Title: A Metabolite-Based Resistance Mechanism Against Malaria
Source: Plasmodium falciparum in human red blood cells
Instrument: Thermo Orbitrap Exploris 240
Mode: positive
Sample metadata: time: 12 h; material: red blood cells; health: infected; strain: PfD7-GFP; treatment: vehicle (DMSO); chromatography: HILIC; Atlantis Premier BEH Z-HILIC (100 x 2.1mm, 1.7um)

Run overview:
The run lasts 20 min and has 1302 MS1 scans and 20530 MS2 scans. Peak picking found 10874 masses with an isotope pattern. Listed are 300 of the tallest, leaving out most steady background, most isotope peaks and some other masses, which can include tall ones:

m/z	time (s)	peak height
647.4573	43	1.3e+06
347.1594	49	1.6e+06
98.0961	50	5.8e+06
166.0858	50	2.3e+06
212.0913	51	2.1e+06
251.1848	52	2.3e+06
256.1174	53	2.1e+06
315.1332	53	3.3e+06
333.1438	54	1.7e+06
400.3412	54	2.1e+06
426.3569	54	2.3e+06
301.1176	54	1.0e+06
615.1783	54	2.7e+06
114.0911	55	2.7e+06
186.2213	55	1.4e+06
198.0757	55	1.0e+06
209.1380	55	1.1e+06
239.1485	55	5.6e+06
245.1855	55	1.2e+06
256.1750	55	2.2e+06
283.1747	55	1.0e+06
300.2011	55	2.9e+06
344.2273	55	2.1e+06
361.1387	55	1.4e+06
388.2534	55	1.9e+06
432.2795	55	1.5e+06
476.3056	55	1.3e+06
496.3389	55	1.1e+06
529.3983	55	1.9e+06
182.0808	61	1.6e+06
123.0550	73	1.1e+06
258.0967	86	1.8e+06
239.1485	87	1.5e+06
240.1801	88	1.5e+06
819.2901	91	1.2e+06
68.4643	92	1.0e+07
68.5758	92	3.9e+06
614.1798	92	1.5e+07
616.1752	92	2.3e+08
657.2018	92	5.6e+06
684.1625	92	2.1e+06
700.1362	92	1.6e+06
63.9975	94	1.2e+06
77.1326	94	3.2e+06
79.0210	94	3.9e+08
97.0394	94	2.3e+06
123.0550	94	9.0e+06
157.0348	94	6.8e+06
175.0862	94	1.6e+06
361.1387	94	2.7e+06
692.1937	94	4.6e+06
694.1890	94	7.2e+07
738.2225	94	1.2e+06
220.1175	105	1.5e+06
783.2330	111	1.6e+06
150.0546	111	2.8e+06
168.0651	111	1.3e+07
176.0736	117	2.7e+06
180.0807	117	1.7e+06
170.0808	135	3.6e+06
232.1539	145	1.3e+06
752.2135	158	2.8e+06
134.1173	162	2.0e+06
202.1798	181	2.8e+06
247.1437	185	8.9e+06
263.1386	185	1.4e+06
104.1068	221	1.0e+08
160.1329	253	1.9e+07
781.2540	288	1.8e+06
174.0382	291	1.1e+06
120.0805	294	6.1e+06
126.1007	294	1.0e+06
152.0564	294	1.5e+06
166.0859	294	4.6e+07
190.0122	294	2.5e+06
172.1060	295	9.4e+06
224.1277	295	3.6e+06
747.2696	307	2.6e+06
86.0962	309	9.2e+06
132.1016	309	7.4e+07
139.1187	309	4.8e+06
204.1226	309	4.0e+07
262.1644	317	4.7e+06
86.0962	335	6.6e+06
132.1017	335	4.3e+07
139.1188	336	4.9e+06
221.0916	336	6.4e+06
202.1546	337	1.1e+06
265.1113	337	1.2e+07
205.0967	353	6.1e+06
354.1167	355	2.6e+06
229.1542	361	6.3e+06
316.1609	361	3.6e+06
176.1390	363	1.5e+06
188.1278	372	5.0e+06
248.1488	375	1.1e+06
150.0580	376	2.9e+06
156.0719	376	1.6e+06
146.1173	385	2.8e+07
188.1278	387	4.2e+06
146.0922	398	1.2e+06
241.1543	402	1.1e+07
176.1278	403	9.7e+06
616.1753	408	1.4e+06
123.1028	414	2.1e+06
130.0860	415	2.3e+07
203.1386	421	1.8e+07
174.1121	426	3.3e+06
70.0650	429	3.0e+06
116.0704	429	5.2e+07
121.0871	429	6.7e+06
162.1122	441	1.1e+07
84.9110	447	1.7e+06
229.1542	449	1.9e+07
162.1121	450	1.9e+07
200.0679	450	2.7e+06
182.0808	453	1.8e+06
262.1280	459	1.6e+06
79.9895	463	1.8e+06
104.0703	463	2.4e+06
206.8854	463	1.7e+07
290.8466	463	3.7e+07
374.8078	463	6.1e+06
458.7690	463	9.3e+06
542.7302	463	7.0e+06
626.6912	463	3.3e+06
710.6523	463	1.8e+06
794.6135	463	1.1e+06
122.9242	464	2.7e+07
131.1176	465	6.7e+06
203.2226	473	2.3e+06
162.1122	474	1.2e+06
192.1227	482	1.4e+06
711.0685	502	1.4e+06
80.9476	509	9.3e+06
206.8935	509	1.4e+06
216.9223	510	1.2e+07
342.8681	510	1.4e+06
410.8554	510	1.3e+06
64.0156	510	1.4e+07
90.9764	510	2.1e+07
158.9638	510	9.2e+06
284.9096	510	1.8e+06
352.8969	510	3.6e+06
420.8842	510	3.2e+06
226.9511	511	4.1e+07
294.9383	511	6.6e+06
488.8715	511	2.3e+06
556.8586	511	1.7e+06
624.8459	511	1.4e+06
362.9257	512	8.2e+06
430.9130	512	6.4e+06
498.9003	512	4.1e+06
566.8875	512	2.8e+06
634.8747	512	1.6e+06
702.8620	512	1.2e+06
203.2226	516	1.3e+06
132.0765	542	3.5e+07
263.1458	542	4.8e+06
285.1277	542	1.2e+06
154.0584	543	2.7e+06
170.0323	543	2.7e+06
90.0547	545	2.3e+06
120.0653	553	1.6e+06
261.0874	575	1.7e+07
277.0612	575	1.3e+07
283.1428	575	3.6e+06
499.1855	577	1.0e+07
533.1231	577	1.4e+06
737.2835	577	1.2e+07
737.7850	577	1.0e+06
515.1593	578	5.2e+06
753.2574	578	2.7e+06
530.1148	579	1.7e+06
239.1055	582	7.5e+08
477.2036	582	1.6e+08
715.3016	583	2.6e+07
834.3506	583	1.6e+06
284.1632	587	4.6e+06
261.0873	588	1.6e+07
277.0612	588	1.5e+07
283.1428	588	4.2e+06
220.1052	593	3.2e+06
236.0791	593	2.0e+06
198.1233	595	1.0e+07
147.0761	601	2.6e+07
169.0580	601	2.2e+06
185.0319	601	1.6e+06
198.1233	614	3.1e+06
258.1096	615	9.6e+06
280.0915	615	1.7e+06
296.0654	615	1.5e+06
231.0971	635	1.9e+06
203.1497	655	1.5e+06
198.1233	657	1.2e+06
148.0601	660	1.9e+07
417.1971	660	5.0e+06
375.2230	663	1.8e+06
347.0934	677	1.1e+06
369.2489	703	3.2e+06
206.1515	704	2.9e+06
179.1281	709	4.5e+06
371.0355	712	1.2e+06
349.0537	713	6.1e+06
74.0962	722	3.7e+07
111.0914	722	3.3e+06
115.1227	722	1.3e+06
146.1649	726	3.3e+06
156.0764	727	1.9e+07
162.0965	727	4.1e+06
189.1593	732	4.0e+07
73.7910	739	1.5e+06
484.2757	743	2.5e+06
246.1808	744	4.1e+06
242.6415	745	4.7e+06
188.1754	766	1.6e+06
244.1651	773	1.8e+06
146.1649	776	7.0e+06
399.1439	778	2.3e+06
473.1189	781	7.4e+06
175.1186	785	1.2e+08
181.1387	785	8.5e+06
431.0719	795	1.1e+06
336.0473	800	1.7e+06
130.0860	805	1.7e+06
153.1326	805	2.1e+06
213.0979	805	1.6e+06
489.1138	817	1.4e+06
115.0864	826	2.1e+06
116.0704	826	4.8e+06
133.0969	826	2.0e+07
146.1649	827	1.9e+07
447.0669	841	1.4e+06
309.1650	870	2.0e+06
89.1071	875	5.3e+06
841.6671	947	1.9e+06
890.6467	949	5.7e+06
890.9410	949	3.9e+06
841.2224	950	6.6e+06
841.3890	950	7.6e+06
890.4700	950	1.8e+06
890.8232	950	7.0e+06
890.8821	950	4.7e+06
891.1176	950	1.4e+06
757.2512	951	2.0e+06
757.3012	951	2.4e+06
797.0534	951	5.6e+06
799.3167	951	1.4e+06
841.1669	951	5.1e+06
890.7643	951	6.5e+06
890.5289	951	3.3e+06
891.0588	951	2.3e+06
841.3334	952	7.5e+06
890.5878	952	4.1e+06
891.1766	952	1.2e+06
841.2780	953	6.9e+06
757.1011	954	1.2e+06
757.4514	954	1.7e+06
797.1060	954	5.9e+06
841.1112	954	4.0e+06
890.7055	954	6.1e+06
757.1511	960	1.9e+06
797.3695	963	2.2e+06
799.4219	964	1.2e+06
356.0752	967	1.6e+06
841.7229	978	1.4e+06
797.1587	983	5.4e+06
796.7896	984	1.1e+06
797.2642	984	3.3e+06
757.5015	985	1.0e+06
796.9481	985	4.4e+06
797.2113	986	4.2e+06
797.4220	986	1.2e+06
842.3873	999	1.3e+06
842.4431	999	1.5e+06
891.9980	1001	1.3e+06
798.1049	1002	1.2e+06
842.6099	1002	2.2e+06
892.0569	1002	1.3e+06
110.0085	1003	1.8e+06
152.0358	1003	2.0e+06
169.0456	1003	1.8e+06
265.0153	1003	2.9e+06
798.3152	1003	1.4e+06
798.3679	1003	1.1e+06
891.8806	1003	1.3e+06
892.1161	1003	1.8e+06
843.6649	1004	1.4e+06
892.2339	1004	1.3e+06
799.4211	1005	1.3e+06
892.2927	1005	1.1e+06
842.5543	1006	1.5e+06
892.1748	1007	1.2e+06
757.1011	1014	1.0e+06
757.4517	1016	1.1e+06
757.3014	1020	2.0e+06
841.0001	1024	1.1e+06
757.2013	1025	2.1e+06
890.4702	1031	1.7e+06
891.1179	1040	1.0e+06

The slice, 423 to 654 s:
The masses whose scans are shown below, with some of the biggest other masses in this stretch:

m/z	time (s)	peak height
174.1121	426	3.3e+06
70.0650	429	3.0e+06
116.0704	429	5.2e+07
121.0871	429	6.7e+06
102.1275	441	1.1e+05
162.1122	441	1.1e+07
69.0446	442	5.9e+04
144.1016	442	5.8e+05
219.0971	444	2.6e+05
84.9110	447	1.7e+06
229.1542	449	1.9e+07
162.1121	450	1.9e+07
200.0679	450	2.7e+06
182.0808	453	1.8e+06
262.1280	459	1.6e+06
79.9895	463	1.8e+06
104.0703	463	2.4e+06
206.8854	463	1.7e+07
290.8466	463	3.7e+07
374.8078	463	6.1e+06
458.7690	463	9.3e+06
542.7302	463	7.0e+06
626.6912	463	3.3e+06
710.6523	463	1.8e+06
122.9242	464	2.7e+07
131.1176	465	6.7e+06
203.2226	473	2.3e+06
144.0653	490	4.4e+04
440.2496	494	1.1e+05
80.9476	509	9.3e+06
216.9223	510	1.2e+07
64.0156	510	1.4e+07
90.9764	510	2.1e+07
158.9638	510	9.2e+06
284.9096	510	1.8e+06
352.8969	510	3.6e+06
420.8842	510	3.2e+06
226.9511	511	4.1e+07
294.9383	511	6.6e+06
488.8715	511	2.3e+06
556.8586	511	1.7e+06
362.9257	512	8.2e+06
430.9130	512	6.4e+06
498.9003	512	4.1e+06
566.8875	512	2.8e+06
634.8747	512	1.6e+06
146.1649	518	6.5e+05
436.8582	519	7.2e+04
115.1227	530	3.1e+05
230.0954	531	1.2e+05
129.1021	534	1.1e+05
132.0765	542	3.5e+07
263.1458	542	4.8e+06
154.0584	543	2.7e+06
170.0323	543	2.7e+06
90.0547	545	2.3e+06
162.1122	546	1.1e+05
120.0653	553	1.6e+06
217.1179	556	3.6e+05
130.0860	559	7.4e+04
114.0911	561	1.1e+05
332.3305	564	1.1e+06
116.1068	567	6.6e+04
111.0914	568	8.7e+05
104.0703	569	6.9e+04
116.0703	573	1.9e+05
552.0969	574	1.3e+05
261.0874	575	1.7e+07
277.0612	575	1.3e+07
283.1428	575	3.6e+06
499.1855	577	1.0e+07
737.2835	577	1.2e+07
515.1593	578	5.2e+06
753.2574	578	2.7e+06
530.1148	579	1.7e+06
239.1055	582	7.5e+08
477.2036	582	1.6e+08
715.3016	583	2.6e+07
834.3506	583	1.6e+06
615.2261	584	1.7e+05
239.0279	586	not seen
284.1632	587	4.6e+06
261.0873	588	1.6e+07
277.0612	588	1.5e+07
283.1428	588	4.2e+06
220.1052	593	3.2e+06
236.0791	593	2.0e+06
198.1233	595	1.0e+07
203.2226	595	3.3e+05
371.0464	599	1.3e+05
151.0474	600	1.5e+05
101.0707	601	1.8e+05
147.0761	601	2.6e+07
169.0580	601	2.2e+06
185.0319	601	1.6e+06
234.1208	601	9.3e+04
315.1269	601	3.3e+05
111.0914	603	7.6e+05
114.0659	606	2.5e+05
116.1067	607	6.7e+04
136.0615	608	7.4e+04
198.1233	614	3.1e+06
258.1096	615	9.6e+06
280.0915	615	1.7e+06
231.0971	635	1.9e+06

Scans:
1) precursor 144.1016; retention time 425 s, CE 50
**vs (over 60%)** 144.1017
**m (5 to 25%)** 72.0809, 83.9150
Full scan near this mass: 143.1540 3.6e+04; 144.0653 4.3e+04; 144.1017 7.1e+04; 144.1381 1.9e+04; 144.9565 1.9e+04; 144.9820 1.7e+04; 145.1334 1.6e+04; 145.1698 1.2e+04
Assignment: Composition C7H14NO2+; not identified further. This scan alone may not settle the call. The spectrum may be mixed.
Assigned peaks:
- 72.0809 C4H10N+ loss of C3H4O2
- 144.1017 C7H14NO2+ (precursor)

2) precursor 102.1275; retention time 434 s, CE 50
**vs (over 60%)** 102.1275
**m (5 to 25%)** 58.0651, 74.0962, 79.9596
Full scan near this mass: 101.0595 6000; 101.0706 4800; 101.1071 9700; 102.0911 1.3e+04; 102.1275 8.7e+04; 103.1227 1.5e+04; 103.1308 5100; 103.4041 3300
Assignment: Ion C6H16N+, likely [M+H]+ of C6H15N; structure open. Class: Organonitrogen compounds.
Assigned peaks:
- 58.0651 C3H8N+ loss of C3H8
- 74.0962 C4H12N+ loss of C2H4
- 102.1275 C6H16N+ (precursor)
Ranked candidates for C6H15N [M+H]+:
- Triethylamine, CCN(CC)CC (41%)
- hexylamine, CCCCCCN (25%)
- 1,3-Dimethylbutylamine, CC(C)CC(C)N (4%)
- none of these (30%)

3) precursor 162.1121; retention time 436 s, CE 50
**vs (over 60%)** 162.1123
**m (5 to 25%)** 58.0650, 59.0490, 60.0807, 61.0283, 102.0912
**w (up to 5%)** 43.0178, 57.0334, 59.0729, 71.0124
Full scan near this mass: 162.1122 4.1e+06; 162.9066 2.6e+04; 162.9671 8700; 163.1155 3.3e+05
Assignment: [M]+ of C7H16NO3; best candidate, uncertain: (2-hydroxy-3-methoxy-3-oxopropyl)-trimethylazanium, COC(=O)C(O)C[N+](C)(C)C. Class: Organonitrogen compounds.
Assigned peaks:
- 43.0178 C2H3O+
- 57.0334 C3H5O+
- 58.0650 C3H8N+
- 59.0490 C3H7O+
- 60.0807 C3H10N+
- 61.0283 C2H5O2+
- 71.0124 C3H3O2+
- 102.0912 C5H12NO+ loss of C2H4O2
- 162.1123 C7H16NO3+ (precursor)
Ranked candidates:
- (2-hydroxy-3-methoxy-3-oxopropyl)-trimethylazanium, COC(=O)C(O)C[N+](C)(C)C as [M]+ (56%)
- (2-carboxy-2-methoxyethyl)-trimethylazanium, COC(C[N+](C)(C)C)C(=O)[O-] as [M]+ (19%)
- Carnitine, C[N+](C)(C)CC(O)CC(=O)O as [M]+ (5%)
- none of these (20%)

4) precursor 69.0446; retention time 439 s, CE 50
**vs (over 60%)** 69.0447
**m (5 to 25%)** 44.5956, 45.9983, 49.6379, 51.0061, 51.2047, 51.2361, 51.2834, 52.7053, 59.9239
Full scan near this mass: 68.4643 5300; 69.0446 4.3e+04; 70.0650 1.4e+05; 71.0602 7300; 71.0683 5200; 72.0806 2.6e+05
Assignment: Ion formula probably C3H5N2+.

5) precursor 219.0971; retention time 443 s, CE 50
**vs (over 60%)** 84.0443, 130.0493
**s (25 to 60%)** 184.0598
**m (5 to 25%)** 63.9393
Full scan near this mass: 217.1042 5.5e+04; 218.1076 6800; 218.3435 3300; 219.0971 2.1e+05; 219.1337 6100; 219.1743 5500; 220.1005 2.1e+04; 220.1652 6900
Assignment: Composition C8H15N2O5+; not identified further. Class: Carboxylic acids and derivatives.
Assigned peaks:
- 84.0443 C4H6NO+
- 130.0493 C5H8NO3+ loss of C3H7NO2
- 184.0598 C8H10NO4+ loss of H2O + NH3
Ranked candidates for C8H14N2O5 [M+H]+:
- Alanine glutamate, CC(N)C(=O)NC(CCC(=O)O)C(=O)O (15%)
- CC(NC(=O)CCC(N)C(=O)O)C(=O)O (6%)
- none of these (79%)

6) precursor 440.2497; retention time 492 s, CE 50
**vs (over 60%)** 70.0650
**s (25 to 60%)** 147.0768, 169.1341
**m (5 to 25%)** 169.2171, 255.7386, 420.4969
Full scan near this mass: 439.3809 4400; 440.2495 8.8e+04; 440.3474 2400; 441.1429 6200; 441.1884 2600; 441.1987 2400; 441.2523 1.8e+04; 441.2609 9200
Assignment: Ion C20H34N5O6+, likely [M+H]+ of C20H33N5O6; structure open. Class: Polypeptides.
Assigned peaks:
- 70.0650 C4H8N+
- 147.0768 C5H11N2O3+
- 169.1341 C9H17N2O+
Ranked candidates for C20H33N5O6 [M+H]+:
- CC(C)C(N)C(=O)N1CCCC1C(=O)N1CCCC1C(=O)NC(CCC(N)=O)C(=O)O (in silico) (8%)
- CC(C)C(NC(=O)C1CCCN1C(=O)C1CCCN1)C(=O)NC(CCC(N)=O)C(=O)O (in silico) (6%)
- none of these (86%)

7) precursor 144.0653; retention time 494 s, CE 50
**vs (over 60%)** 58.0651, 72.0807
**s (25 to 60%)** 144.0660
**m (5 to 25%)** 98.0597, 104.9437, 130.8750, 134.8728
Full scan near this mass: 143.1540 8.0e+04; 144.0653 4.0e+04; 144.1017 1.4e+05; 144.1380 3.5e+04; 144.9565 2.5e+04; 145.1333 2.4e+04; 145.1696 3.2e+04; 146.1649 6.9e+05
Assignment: Ion C6H10NO3+, likely [M+H]+ of C6H9NO3; structure open. The spectrum may be mixed.
Assigned peaks:
- 58.0651 C3H8N+ loss of C3H2O3
- 72.0807 C4H10N+ loss of C2O3
- 98.0597 C5H8NO+ loss of CH2O2
- 144.0660 C6H10NO3+ (precursor)
Ranked candidates for C6H9NO3 [M+H]+:
- Trimethadione, CN1C(=O)OC(C)(C)C1=O (22%)
- none of these (78%)

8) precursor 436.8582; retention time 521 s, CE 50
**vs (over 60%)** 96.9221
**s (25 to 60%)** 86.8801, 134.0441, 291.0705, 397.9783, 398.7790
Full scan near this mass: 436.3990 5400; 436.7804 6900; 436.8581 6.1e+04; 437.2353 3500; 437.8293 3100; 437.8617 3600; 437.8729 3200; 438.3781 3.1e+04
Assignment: Likely inorganic or metal-containing ion.

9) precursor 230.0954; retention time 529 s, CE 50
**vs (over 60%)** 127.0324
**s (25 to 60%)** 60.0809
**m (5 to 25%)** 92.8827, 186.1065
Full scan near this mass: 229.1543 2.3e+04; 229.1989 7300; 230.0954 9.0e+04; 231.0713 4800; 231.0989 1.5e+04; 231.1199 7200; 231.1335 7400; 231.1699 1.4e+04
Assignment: Composition C9H16N3O2S+; not identified further. Class: Carboxylic acids and derivatives.
Assigned peaks:
- 60.0809 C3H10N+
- 127.0324 C5H7N2S+
- 186.1065 C8H16N3S+ loss of CO2

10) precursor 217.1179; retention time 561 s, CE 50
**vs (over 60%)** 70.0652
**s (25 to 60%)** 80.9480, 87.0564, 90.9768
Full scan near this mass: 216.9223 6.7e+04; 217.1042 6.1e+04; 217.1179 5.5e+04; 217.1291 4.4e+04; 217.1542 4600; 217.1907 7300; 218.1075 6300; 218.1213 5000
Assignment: Composition C9H17N2O4+; not identified further. Class: Carboxylic acids and derivatives.
Assigned peaks:
- 70.0652 C4H8N+
Ranked candidates for C9H16N2O4 [M+H]+:
- 2,5-Bis(acetylamino)pentanoic acid, CC(=O)NCCCC(NC(C)=O)C(=O)O (17%)
- none of these (83%)

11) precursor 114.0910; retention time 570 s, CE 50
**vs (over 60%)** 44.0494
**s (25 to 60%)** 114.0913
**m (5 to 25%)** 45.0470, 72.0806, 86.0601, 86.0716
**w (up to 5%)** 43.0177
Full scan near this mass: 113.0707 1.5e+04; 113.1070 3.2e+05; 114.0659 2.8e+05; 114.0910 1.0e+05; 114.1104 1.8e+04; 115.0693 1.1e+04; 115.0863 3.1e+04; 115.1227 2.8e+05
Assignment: Composition C6H12NO+; not identified further.
Assigned peaks:
- 43.0177 C2H3O+ loss of C4H9N
- 44.0494 C2H6N+ loss of C4H6O
- 72.0806 C4H10N+ loss of C2H2O
- 86.0601 C4H8NO+ loss of C2H4
- 114.0913 C6H12NO+ (precursor)

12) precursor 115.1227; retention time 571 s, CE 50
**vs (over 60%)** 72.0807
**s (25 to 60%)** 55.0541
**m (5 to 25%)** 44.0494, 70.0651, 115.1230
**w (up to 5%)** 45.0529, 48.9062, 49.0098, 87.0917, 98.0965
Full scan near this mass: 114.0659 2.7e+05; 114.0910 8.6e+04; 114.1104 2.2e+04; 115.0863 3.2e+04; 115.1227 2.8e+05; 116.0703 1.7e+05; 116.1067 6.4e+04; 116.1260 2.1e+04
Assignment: Ion C6H15N2+, likely [M+H]+ of C6H14N2; structure open.
Assigned peaks:
- 44.0494 C2H6N+ loss of C4H9N
- 55.0541 C4H7+ loss of C2H8N2
- 70.0651 C4H8N+ loss of C2H7N
- 72.0807 C4H10N+ loss of C2H5N
- 87.0917 C4H11N2+ loss of C2H4
- 115.1230 C6H15N2+ (precursor)
Ranked candidates for C6H14N2 [M+H]+:
- 2,4,5-trimethylimidazolidine, CC1NC(C)C(C)N1 (5%)
- 2-methyl-1,3-diazepane, CC1NCCCCN1 (4%)
- N'-ethenylbutane-1,4-diamine, C=CNCCCCN (4%)
- 2-(aziridin-1-yl)-2-methylpropan-1-amine, CC(C)(CN)N1CC1 (3%)
- none of these (84%)

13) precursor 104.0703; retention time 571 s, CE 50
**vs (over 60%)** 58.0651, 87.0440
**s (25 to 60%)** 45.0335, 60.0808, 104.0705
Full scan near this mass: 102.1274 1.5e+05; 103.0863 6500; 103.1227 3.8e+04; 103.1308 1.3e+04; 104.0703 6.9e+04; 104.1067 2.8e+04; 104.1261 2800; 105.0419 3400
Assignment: Ion C4H10NO2+, likely [M+H]+ of C4H9NO2; structure open.
Assigned peaks:
- 45.0335 C2H5O+ loss of C2H5NO
- 58.0651 C3H8N+ loss of CH2O2
- 60.0808 C3H10N+ loss of CO2
- 87.0440 C4H7O2+ loss of NH3
- 104.0705 C4H10NO2+ (precursor)
Ranked candidates for C4H9NO2 [M+H]+:
- gamma-Aminobutyric acid, NCCCC(=O)O (16%)
- none of these (84%)

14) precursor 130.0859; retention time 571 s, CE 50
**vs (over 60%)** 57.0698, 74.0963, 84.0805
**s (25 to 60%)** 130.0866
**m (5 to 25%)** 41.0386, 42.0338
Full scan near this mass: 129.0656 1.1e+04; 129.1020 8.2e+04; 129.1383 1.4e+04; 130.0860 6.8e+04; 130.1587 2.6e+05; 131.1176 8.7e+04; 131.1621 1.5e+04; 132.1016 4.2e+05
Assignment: Ion C6H12NO2+, likely [M+H]+ of C6H11NO2; structure open.
Assigned peaks:
- 41.0386 C3H5+ loss of C3H7NO2
- 42.0338 C2H4N+ loss of C4H8O2
- 57.0698 C4H9+ loss of C2H3NO2
- 74.0963 C4H12N+ loss of C2O2
- 84.0805 C5H10N+ loss of CH2O2
- 130.0866 C6H12NO2+ (precursor)
Ranked candidates for C6H11NO2 [M+H]+:
- Pipecolic acid, O=C(O)C1CCCCN1 (21%)
- 2-imino-4-methylpentanoic acid, CC(C)CC(=N)C(=O)O (3%)
- none of these (76%)

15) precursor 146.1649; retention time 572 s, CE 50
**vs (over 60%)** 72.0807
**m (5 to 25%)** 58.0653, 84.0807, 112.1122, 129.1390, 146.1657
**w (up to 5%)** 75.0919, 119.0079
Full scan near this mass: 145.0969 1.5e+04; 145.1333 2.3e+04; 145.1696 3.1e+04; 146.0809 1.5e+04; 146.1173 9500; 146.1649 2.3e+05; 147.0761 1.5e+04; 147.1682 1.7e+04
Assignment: C7H19N3, seen as [M+H]+. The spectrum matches spermidine, C(N)CCCNCCCN (MSI level 2). Compound class: Organic nitrogen compounds > Organonitrogen compounds.
Assigned peaks:
- 58.0653 C3H8N+ loss of C4H12N2
- 72.0807 C4H10N+ loss of C3H10N2
- 75.0919 C3H11N2+ loss of C4H9N
- 129.1390 C7H17N2+ loss of NH3
- 146.1657 C7H20N3+ (precursor)

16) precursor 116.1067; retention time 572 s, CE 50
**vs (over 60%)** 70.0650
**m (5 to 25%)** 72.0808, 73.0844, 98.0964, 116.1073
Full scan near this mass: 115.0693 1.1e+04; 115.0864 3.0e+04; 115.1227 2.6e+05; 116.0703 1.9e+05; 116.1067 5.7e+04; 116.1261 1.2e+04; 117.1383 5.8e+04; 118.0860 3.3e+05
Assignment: Composition C6H14NO+; not identified further.
Assigned peaks:
- 70.0650 C4H8N+ loss of C2H6O
- 72.0808 C4H10N+ loss of C2H4O
- 98.0964 C6H12N+ loss of H2O
- 116.1073 C6H14NO+ (precursor)

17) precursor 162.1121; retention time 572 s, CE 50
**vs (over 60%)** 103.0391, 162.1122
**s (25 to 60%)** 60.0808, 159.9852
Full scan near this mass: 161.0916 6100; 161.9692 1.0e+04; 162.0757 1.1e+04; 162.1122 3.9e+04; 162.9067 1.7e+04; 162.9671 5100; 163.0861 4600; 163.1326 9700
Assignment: Composition C7H16NO3+; not identified further.
Assigned peaks:
- 60.0808 C3H10N+
- 103.0391 C4H7O3+ loss of C3H9N
- 162.1122 C7H16NO3+ (precursor)

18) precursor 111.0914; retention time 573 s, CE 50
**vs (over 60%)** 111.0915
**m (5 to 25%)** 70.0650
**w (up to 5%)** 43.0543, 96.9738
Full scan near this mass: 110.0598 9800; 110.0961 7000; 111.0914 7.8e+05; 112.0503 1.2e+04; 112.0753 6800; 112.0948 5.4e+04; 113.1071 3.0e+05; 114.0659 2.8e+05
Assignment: Composition C6H11N2+; not identified further.
Assigned peaks:
- 43.0543 C3H7+ loss of C3H4N2
- 70.0650 C4H8N+ loss of C2H3N
- 111.0915 C6H11N2+ (precursor)

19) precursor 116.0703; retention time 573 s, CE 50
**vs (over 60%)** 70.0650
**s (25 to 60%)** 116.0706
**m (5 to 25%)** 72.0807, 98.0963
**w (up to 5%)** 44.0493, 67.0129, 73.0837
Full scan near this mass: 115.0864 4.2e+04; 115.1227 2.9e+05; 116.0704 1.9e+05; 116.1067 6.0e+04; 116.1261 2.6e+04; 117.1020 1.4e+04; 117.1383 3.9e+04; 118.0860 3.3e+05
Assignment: Proline, O=C(O)C1CCCN1; C5H9NO2, [M+H]+. No standard was run. Class: Carboxylic acids and derivatives.
Assigned peaks:
- 70.0650 C4H8N+ pyrrolinium (proline/pyrrolidine immonium)
- 72.0807 C4H10N+ loss of CO2
- 116.0706 C5H10NO2+ (precursor)
Ranked candidates for C5H9NO2 [M+H]+:
- Proline, O=C(O)C1CCCN1 (95%)
- none of these (5%)

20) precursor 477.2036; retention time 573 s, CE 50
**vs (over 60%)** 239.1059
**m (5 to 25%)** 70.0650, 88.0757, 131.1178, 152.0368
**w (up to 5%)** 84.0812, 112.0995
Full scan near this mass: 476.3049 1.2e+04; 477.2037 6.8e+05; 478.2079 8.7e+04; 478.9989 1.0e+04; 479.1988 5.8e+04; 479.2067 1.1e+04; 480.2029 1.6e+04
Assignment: Composition C16H37N4O8S2+; not identified further. Class: Diazinanes.
Assigned peaks:
- 70.0650 C4H8N+
- 88.0757 C4H10NO+
- 131.1178 C6H15N2O+

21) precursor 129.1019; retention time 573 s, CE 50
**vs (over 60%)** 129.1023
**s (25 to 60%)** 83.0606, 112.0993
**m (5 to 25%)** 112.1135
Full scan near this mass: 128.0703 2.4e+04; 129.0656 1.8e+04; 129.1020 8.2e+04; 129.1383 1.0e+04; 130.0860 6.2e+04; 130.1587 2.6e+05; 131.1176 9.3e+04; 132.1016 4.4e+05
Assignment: Composition C6H13N2O+; not identified further.
Assigned peaks:
- 83.0606 C4H7N2+ loss of C2H6O
- 129.1023 C6H13N2O+ (precursor)
Ranked candidates for C6H12N2O [M+H]+:
- 1-oxido-4-aza-1-azoniabicyclo[2.2.2]octane, [O-][N+]12CCN(CC1)CC2 (22%)
- 6-hydroxy-1,6-diazabicyclo[3.2.1]octane, ON1CN2CCCC1C2 (4%)
- none of these (74%)

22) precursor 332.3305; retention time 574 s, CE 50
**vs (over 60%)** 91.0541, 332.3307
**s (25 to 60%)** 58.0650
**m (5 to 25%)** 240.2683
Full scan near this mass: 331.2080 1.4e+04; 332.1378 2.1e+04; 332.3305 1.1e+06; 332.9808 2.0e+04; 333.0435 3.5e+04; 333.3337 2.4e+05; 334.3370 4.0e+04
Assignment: [M]+ of C23H42N: Benzyl-dimethyl-tetradecylammonium, CCCCCCCCCCCCCC[N+](C)(C)Cc1ccccc1, or an isomer much like it. Class: Benzene and substituted derivatives.
Assigned peaks:
- 58.0650 C3H8N+
- 91.0541 C7H7+
- 240.2683 C16H34N+ loss of C7H8
- 332.3307 C23H42N+ (precursor)

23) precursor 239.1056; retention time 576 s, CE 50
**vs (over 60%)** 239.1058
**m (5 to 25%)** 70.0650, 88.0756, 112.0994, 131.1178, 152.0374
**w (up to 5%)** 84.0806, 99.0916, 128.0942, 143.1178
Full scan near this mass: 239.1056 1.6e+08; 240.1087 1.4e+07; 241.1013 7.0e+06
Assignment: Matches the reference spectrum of 4-(2-Hydroxyethyl)-1-piperazineethanesulfonic acid. Formula C8H18N2O4S, ion [M+H]+, structure C(CS(=O)(=O)[O-])N1CC[NH+](CCO)CC1. Belongs to Organoheterocyclic compounds > Diazinanes.
Assigned peaks:
- 70.0650 C4H8N+
- 84.0806 C5H10N+
- 88.0756 C4H10NO+
- 99.0916 C5H11N2+
- 131.1178 C6H15N2O+
- 143.1178 C7H15N2O+ loss of CH4O3S
- 152.0374 C4H10NO3S+ loss of C4H9NO
- 239.1058 C8H19N2O4S+ (precursor)

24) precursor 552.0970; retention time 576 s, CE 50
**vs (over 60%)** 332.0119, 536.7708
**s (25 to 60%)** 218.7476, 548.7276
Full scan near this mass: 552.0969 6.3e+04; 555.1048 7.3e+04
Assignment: Likely inorganic or metal-containing ion.

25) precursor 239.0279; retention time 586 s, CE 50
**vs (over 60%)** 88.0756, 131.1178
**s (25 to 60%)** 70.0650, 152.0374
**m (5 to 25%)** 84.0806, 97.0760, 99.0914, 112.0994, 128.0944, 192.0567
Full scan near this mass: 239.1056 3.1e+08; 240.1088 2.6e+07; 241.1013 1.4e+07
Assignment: No confident match or formula.

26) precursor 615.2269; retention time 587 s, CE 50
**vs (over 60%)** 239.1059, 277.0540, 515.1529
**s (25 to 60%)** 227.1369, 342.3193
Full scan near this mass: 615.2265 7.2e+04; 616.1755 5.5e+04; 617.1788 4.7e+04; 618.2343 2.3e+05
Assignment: Ion formula probably C28H39O15+.
Assigned peaks:
- 239.1059 C16H15O2+
- 515.1529 C26H27O11+

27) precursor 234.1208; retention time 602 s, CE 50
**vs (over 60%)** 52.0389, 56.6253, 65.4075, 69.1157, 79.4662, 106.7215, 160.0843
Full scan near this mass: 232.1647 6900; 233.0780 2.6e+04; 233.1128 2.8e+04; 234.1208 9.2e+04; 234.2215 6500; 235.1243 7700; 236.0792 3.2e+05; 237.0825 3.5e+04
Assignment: Composition C10H17N3NaO2+; not identified further. This ion alone may not settle the call. Much of the strong signal is not assigned to this ion.

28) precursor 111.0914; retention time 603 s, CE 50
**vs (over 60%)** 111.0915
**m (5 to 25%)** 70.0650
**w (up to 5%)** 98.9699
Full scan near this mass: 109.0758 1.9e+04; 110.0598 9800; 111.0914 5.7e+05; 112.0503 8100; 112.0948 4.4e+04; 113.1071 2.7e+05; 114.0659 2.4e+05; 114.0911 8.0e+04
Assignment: Composition C6H11N2+; not identified further. This scan alone may not settle the call.
Assigned peaks:
- 70.0650 C4H8N+ loss of C2H3N
- 111.0915 C6H11N2+ (precursor)

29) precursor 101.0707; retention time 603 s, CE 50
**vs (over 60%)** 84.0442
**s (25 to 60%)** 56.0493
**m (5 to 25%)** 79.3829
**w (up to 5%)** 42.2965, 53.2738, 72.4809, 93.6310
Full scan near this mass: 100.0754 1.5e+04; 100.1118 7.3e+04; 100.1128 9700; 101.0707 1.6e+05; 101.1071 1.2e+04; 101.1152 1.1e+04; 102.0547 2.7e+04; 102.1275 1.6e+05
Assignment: Composition C4H9N2O+; not identified further.
Assigned peaks:
- 56.0493 C3H6N+ loss of CH3NO
- 84.0442 C4H6NO+ loss of NH3

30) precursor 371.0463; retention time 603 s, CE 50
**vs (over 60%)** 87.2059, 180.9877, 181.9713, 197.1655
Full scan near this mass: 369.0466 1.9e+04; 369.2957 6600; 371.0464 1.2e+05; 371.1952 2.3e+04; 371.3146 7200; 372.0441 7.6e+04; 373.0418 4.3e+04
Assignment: Likely inorganic or metal-containing ion.

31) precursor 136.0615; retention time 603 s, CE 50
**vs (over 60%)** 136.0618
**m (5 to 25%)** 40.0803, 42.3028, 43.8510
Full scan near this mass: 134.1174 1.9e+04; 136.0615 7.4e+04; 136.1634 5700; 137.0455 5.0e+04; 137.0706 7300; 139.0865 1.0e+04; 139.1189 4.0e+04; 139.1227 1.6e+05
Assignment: Composition C5H6N5+; not identified further. This scan alone may not settle the call.

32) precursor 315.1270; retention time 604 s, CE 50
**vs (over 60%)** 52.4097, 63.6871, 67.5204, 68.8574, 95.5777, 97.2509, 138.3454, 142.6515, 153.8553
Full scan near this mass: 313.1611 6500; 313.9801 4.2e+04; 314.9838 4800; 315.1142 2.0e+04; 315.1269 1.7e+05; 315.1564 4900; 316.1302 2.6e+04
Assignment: Composition C10H20N4NaO6+; not identified further. This ion alone may not settle the call. Much of the strong signal is not assigned to this ion.

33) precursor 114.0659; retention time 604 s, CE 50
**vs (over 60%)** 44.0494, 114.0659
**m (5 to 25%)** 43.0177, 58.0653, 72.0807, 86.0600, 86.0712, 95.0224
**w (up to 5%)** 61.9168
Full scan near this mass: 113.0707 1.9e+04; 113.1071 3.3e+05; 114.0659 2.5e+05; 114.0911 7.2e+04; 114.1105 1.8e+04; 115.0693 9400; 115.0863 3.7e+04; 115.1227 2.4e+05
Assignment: [M+H]+ of C4H7N3O, probably Creatinine, CN1CC(=O)NC1=N. Class: Carboxylic acids and derivatives.
Assigned peaks:
- 43.0177 C2H3O+ loss of C2H5N3
- 44.0494 C2H6N+ loss of C2H2N2O
- 58.0653 C3H8N+ loss of CN2O
- 86.0712 C3H8N3+ loss of CO
- 114.0659 C4H8N3O+ (precursor)
Ranked candidates for C4H7N3O [M+H]+:
- Creatinine, CN1CC(=O)NC1=N (87%)
- none of these (13%)

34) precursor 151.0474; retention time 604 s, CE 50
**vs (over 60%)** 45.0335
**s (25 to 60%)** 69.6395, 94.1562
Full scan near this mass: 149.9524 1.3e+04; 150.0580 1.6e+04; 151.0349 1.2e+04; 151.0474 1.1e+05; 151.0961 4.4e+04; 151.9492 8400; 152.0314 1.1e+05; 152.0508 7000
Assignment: Composition C5H8N2NaO2+; not identified further. This ion alone may not settle the call.
Assigned peaks:
- 45.0335 C2H5O+

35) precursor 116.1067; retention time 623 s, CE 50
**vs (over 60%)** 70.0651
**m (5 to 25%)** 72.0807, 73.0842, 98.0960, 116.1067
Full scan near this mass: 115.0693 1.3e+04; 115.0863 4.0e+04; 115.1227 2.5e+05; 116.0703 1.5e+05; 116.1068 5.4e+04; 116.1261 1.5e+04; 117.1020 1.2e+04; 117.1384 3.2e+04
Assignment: Composition C6H14NO+; not identified further.
Assigned peaks:
- 70.0651 C4H8N+ loss of C2H6O
- 72.0807 C4H10N+ loss of C2H4O
- 98.0960 C6H12N+ loss of H2O
- 116.1067 C6H14NO+ (precursor)

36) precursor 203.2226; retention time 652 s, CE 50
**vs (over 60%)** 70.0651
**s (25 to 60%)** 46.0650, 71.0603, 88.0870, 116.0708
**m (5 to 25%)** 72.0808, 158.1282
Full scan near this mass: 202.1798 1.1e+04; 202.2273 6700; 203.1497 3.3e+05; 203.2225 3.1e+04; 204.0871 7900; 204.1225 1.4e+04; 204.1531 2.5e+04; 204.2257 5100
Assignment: Composition C10H27N4+; not identified further.
Assigned peaks:
- 46.0650 C2H8N+
- 70.0651 C4H8N+
- 71.0603 C3H7N2+
- 72.0808 C4H10N+
- 88.0870 C3H10N3+
Ranked candidates for C10H26N4 [M+H]+:
- Spermine, NCCCNCCCCNCCCN (20%)
- none of these (80%)

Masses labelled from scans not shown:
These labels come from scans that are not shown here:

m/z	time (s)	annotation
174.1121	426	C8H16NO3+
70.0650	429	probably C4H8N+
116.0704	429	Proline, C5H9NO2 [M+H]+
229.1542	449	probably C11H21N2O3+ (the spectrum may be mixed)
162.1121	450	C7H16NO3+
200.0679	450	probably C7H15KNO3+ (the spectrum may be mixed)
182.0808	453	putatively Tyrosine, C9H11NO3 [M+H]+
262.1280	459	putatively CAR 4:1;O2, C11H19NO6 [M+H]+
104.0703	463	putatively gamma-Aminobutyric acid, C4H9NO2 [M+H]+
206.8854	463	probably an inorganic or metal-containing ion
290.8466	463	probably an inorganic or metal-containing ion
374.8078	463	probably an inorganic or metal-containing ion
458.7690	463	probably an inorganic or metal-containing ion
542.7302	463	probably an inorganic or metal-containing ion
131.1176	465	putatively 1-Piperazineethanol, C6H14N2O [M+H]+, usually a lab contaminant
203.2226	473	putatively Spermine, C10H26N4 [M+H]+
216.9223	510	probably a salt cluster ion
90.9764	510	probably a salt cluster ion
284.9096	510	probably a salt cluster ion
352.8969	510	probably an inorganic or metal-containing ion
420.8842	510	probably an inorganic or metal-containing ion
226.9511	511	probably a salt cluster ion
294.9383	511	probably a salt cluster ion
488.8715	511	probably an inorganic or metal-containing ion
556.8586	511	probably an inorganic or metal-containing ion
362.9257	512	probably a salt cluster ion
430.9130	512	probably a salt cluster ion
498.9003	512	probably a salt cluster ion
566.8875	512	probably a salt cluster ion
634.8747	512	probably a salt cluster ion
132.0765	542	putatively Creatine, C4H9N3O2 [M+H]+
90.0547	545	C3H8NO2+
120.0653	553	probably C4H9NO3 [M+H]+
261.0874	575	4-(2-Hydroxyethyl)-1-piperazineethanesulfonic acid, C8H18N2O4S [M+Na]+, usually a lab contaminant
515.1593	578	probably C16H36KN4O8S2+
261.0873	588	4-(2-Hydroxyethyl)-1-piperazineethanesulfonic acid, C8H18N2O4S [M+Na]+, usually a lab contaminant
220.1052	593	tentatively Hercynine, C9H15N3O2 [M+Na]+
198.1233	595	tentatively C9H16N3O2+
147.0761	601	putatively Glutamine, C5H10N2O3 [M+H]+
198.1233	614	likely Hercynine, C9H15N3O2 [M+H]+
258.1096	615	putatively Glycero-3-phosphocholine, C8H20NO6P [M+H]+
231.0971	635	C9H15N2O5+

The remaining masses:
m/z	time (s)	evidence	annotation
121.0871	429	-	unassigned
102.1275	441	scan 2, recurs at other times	probably C6H15N [M+H]+ (perhaps background, or a peak's tail)
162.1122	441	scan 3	tentatively (2-hydroxy-3-methoxy-3-oxopropyl)-trimethylazanium, C7H16NO3 [M]+
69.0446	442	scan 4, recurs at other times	tentatively C3H5N2+ (perhaps background, or a peak's tail)
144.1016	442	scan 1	probably C7H14NO2+ (the spectrum may be mixed)
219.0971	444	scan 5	C8H15N2O5+
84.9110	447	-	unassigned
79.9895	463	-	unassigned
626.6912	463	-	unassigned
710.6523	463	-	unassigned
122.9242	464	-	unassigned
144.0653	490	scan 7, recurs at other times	probably C6H9NO3 [M+H]+ (the spectrum may be mixed) (perhaps background, or a peak's tail)
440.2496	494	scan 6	probably C20H33N5O6 [M+H]+
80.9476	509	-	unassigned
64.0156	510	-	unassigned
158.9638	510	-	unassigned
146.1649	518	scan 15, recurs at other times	putatively spermidine, C7H19N3 [M+H]+ (perhaps background, or a peak's tail)
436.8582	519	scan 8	probably an inorganic or metal-containing ion
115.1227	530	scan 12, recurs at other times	probably C6H14N2 [M+H]+ (perhaps background, or a peak's tail)
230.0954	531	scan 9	C9H16N3O2S+
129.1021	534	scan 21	C6H13N2O+
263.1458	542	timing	probably [2M+H]+ of the molecule that gives 132.0765 (putatively Creatine)
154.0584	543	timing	probably [M+Na]+ of the molecule that gives 132.0765 (putatively Creatine)
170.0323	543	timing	probably [M+K]+ of the molecule that gives 132.0765 (putatively Creatine)
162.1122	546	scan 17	C7H16NO3+
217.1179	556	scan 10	C9H17N2O4+
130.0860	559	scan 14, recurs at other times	probably C6H11NO2 [M+H]+ (perhaps background, or a peak's tail)
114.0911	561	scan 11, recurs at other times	C6H12NO+ (perhaps background, or a peak's tail)
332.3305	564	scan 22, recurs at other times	Benzyl-dimethyl-tetradecylammonium or an isomer, C23H42N [M]+, usually a lab contaminant (perhaps background, or a peak's tail)
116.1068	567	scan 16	C6H14NO+
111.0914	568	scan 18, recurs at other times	C6H11N2+ (perhaps background, or a peak's tail)
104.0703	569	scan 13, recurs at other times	probably C4H9NO2 [M+H]+ (perhaps background, or a peak's tail)
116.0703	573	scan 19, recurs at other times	Proline, C5H9NO2 [M+H]+ (perhaps background, or a peak's tail)
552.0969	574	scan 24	probably an inorganic or metal-containing ion
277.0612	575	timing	probably [M+K]+ of the molecule that gives 261.0874 (C8H18N2O4S), usually a lab contaminant
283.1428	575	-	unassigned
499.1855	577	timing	probably [2M+Na]+ of the molecule that gives 261.0874 (C8H18N2O4S), usually a lab contaminant
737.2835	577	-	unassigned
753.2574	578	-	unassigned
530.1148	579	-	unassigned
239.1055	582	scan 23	putatively 4-(2-Hydroxyethyl)-1-piperazineethanesulfonic acid, C8H18N2O4S [M+H]+, usually a lab contaminant
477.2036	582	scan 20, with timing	probably [2M+H]+ of the molecule that gives 239.1055 (C8H18N2O4S), usually a lab contaminant
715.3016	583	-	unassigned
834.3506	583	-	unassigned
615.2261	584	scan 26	tentatively C28H39O15+
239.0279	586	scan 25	unassigned
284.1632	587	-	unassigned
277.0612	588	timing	probably [M+K]+ of the molecule that gives 261.0873 (C8H18N2O4S), usually a lab contaminant
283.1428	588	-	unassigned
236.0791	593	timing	probably [M+K]+ of the molecule that gives 220.1052 (tentatively Hercynine)
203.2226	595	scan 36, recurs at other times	C10H27N4+ (perhaps background, or a peak's tail)
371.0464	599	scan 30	probably an inorganic or metal-containing ion
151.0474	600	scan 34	probably C5H8N2NaO2+
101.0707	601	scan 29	C4H9N2O+
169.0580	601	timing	probably [M+Na]+ of the molecule that gives 147.0761 (putatively Glutamine)
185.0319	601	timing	probably [M+K]+ of the molecule that gives 147.0761 (putatively Glutamine)
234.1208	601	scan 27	probably C10H17N3NaO2+ (the spectrum may be mixed)
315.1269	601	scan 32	probably C10H20N4NaO6+ (the spectrum may be mixed)
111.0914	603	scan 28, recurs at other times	probably C6H11N2+ (perhaps background, or a peak's tail)
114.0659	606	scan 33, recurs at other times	likely Creatinine, C4H7N3O [M+H]+ (perhaps background, or a peak's tail)
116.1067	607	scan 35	C6H14NO+
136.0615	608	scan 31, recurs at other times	probably C5H6N5+ (perhaps background, or a peak's tail)
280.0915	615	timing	probably [M+Na]+ of the molecule that gives 258.1096 (putatively Glycero-3-phosphocholine)

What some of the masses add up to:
- At 542 s, 4 masses probably come from one molecule, putatively Creatine (C4H9N3O2): 132.0765 [M+H]+, 154.0584 [M+Na]+, 170.0323 [M+K]+ and 263.1458 [2M+H]+.
- At 575 s, 3 masses probably come from one molecule, 4-(2-Hydroxyethyl)-1-piperazineethanesulfonic acid (C8H18N2O4S), usually a lab contaminant: 261.0874 [M+Na]+, 277.0612 [M+K]+ and 499.1855 [2M+Na]+.
- At 582 s, 2 masses probably come from one molecule, putatively 4-(2-Hydroxyethyl)-1-piperazineethanesulfonic acid (C8H18N2O4S), usually a lab contaminant: 239.1055 [M+H]+ and 477.2036 [2M+H]+.
- At 588 s, 2 masses probably come from one molecule, 4-(2-Hydroxyethyl)-1-piperazineethanesulfonic acid (C8H18N2O4S), usually a lab contaminant: 261.0873 [M+Na]+ and 277.0612 [M+K]+.
- At 593 s, 2 masses probably come from one molecule, tentatively Hercynine (C9H15N3O2): 220.1052 [M+Na]+ and 236.0791 [M+K]+.
- At 601 s, 3 masses probably come from one molecule, putatively Glutamine (C5H10N2O3): 147.0761 [M+H]+, 169.0580 [M+Na]+ and 185.0319 [M+K]+.
- At 615 s, 2 masses probably come from one molecule, putatively Glycero-3-phosphocholine (C8H20NO6P): 258.1096 [M+H]+ and 280.0915 [M+Na]+.